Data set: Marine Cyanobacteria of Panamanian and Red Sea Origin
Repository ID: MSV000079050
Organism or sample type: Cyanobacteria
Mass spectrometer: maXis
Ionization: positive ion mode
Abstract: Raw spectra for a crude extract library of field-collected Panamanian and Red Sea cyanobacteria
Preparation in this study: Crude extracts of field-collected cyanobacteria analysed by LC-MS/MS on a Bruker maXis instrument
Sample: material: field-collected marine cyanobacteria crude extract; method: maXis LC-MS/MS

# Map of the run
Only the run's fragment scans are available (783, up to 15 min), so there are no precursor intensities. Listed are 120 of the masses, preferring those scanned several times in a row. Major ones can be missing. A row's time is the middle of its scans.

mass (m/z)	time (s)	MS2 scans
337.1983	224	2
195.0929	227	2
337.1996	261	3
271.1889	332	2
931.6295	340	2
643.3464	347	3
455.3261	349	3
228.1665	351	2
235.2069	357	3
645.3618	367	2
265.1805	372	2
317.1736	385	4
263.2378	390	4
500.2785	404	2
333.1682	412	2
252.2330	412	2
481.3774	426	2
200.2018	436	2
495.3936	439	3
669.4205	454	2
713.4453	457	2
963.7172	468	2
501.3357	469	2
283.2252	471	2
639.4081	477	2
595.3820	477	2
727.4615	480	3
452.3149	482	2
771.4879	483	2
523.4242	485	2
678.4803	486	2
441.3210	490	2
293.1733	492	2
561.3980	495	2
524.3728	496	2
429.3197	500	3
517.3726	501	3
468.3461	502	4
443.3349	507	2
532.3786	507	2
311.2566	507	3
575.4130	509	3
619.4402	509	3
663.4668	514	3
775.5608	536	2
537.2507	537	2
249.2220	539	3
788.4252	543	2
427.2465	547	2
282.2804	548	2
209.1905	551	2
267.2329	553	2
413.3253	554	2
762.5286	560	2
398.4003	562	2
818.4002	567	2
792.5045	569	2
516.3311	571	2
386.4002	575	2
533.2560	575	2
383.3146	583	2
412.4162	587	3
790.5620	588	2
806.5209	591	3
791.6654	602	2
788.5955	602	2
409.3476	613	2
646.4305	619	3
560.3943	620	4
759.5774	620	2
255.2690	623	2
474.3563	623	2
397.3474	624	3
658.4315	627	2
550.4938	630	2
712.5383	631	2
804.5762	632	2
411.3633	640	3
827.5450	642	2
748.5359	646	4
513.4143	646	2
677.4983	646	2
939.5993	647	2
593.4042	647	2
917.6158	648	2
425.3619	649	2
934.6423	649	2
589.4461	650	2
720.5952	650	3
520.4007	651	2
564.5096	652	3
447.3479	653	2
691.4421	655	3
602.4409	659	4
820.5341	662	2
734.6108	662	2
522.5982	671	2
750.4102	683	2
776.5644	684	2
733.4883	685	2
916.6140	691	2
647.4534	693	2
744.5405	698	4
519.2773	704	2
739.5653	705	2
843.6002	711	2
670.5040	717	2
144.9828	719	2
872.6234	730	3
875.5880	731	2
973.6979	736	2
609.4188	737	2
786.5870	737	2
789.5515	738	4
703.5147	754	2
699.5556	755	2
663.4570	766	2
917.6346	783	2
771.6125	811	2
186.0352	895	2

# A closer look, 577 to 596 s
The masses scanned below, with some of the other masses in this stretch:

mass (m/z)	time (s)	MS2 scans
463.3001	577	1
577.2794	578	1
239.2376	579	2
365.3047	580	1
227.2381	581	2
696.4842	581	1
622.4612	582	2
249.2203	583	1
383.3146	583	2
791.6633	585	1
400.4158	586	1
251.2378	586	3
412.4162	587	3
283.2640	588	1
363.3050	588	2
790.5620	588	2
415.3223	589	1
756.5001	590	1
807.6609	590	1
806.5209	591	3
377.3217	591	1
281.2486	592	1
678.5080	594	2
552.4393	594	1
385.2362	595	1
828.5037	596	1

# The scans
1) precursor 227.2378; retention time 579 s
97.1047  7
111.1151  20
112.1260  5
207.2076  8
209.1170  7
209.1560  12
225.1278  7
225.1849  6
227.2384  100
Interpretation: Tentative composition C15H31O+. A better scan would help confirm this.

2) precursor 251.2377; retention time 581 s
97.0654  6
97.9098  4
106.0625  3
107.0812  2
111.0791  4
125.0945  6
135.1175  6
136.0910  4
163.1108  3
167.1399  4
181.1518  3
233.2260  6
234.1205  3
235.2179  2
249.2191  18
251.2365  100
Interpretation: Tentative composition C17H31O+.

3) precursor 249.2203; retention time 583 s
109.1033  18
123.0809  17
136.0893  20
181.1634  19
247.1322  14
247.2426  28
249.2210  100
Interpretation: Tentative composition C15H30NaO+. Another ion of the same compound would help confirm this.

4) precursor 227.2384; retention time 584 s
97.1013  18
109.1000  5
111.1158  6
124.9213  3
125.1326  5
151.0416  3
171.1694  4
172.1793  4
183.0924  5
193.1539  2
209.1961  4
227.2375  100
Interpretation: Tentative composition C15H31O+. (p = 0.73).
Annotated peaks: 97.1013: C7H13+ (loss of C8H18O); 109.1000: C8H13+; 111.1158: C8H15+ (loss of C7H16O); 125.1326: C9H17+ (loss of C6H14O); 227.2375: C15H31O+ (precursor)

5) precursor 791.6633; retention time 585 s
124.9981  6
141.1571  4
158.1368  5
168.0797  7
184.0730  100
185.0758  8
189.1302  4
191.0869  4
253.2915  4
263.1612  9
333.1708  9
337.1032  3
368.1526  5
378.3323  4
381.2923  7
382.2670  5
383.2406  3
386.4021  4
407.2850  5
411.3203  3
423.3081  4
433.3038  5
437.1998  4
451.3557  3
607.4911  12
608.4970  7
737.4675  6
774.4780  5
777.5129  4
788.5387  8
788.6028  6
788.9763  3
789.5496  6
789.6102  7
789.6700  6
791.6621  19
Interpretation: A weak lead: PC O-36:1, C44H88NO7P, [M+NH4]+. (p = 0.62).
Annotated peaks: 191.0869: C15H11+; 253.2915: C18H37+; 608.4970: C33H71NO6P+ (loss of C11H21NO); 791.6621: C44H92N2O7P+ (precursor)

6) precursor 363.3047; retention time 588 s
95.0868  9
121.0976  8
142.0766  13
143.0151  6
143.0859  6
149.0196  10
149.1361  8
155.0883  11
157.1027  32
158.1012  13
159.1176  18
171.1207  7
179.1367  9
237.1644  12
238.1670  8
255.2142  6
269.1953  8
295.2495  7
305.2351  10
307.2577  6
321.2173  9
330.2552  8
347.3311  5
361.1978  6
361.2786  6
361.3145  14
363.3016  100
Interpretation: Tentative composition C27H39+. The call may need more than this one scan.

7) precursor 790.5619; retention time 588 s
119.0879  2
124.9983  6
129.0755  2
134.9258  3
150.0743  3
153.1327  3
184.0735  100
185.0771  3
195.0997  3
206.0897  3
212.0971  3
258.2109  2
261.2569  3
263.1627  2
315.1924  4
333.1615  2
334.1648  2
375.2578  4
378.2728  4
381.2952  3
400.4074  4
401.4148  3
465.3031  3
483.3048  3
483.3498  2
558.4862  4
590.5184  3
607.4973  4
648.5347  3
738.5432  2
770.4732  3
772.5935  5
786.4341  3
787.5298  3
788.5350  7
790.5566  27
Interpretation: Tentative composition C42H81NO10P+. (p = 0.58).
Annotated peaks: 124.9983: C2H6O4P+; 558.4862: C36H64NO3+; 790.5566: C42H81NO10P+ (precursor)

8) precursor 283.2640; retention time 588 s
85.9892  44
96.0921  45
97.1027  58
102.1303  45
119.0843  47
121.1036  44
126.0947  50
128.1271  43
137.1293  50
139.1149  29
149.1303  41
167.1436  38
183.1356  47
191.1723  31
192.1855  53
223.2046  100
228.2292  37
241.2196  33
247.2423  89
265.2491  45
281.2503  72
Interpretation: A weak lead: FA 18:1, C18H34O2, [M+H]+.

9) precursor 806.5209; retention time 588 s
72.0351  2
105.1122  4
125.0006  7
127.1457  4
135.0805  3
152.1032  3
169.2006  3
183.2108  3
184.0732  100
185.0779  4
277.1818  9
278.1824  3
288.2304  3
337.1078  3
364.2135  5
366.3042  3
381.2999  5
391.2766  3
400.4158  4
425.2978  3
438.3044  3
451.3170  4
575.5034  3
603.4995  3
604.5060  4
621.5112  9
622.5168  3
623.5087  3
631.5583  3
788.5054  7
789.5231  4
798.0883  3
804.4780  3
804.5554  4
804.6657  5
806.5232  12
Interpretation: Tentative composition C41H77NO12P+. (p = 0.87).
Annotated peaks: 125.0006: C2H6O4P+; 277.1818: C17H25O3+; 364.2135: C20H30NO5+; 381.2999: C23H41O4+; 451.3170: C23H48O6P+; 621.5112: C38H69O6+ (loss of C3H8NO6P); 788.5054: C41H75NO11P+ (loss of H2O); 806.5232: C41H77NO12P+ (precursor)

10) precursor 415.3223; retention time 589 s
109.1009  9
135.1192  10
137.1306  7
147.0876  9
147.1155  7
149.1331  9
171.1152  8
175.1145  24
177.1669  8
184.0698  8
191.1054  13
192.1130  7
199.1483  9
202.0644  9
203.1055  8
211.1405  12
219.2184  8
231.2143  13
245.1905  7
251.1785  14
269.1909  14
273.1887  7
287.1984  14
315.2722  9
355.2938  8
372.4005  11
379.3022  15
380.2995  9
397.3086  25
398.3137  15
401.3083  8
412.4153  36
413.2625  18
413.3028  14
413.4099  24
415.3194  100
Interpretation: Tentative composition C27H43O3+.

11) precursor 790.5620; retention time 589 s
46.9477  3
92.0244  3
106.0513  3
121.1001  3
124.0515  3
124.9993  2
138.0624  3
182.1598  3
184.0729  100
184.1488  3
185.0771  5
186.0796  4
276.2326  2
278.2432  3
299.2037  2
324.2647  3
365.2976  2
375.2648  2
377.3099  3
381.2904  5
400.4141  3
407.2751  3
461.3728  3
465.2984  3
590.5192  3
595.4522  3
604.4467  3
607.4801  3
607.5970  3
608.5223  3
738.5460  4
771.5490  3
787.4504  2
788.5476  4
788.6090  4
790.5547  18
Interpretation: C42H81NO10P+; most likely C42H80NO10P as [M+H]+. No structure assigned. (p = 0.75)

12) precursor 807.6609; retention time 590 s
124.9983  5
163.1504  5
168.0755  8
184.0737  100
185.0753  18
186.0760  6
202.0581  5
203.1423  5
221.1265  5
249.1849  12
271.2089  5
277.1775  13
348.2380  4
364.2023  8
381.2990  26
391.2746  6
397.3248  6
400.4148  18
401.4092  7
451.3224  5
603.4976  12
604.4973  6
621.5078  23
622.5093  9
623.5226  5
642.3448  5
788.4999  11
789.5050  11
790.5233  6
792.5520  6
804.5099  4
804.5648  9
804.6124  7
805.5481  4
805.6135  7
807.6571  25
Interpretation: C44H92N2O8P+; most likely C44H88NO8P as [M+NH4]+. No structure assigned. (p = 0.75).
Annotated peaks: 203.1423: C14H19O+; 249.1849: C16H25O2+; 271.2089: C19H27O+; 400.4148: C25H54NO2+; 401.4092: C24H53N2O2+; 807.6571: C44H92N2O8P+ (precursor)

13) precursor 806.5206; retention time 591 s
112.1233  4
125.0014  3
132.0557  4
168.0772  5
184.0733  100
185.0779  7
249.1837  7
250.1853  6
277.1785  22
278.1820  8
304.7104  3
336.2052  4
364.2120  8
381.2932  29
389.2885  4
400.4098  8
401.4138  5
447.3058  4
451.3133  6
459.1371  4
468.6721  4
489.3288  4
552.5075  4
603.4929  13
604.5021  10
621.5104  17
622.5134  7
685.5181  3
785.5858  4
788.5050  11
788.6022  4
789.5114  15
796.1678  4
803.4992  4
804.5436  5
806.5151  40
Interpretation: Tentative composition C41H77NO12P+. A better scan would help confirm this. (p = 0.85).
Annotated peaks: 168.0772: C5H15NO3P+; 249.1837: C16H25O2+; 277.1785: C17H25O3+; 364.2120: C20H30NO5+; 401.4138: C29H53+; 604.5021: C34H71NO5P+; 621.5104: C38H69O6+ (loss of C3H8NO6P); 788.5050: C41H75NO11P+ (loss of H2O); 806.5151: C41H77NO12P+ (precursor)

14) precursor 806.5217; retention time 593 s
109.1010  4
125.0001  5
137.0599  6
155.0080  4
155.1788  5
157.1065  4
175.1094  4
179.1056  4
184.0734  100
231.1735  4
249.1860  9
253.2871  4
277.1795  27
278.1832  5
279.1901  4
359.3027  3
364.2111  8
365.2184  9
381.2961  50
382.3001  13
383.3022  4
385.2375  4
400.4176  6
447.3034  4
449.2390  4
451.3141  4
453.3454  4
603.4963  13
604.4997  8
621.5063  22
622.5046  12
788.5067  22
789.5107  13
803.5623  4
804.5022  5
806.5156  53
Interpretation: Tentative composition C41H77NO12P+. A better scan would help confirm this. (p = 0.85).
Annotated peaks: 125.0001: C2H6O4P+; 137.0599: C8H9O2+; 155.1788: C11H23+; 179.1056: C11H15O2+; 249.1860: C16H25O2+; 253.2871: C18H37+; 277.1795: C17H25O3+; 364.2111: C20H30NO5+; 365.2184: C17H33O8+; 400.4176: C25H54NO2+; 622.5046: C37H68NO6+ (loss of C4H9O6P); 788.5067: C41H75NO11P+ (loss of H2O); 806.5156: C41H77NO12P+ (precursor)

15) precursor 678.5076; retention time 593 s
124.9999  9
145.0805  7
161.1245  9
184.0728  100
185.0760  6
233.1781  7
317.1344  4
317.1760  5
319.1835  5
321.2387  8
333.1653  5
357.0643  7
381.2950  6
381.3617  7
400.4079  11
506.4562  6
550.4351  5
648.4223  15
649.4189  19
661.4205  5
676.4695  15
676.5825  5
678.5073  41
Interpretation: C36H73NO8P+; most likely C36H72NO8P as [M+H]+. No structure assigned. (p = 0.93).
Annotated peaks: 124.9999: C2H6O4P+; 321.2387: C20H33O3+; 506.4562: C32H60NO3+; 678.5073: C36H73NO8P+ (precursor)

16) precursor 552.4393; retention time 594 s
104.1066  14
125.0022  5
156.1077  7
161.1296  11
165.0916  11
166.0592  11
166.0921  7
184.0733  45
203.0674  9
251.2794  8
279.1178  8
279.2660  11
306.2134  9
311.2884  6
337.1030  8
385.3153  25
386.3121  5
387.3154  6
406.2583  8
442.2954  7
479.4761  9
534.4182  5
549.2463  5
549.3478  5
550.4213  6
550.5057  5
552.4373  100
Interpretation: Tentative composition C29H63NO6P+.

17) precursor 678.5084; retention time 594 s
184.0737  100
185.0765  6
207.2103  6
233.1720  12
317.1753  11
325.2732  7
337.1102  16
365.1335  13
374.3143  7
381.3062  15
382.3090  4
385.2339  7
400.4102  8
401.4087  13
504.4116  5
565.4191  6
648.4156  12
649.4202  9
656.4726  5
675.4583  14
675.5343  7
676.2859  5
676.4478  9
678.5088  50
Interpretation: C36H73NO8P+; most likely C36H72NO8P as [M+H]+. No structure assigned. (p = 0.80).
Annotated peaks: 207.2103: C15H27+; 233.1720: C12H25O4+; 325.2732: C20H37O3+; 385.2339: C17H38O7P+; 565.4191: C30H62O7P+ (loss of C6H11NO); 678.5088: C36H73NO8P+ (precursor)

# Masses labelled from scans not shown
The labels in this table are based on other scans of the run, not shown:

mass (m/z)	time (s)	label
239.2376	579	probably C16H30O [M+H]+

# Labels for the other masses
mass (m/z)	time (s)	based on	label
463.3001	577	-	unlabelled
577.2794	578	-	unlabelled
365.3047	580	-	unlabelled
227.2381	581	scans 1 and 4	tentatively C15H31O+
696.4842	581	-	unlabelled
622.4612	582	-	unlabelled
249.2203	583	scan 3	tentatively C15H30NaO+
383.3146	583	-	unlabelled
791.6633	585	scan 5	tentatively PC O-36:1, C44H88NO7P [M+NH4]+
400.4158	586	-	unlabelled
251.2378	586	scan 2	tentatively C17H31O+
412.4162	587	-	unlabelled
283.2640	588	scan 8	tentatively FA 18:1, C18H34O2 [M+H]+
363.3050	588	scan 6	tentatively C27H39+
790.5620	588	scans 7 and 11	probably C42H80NO10P [M+H]+
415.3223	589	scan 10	tentatively C27H43O3+
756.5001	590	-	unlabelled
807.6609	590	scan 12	probably C44H88NO8P [M+NH4]+
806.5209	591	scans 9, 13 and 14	tentatively C41H77NO12P+
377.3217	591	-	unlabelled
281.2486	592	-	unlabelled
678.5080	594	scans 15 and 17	probably C36H72NO8P [M+H]+
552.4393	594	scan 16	tentatively C29H63NO6P+
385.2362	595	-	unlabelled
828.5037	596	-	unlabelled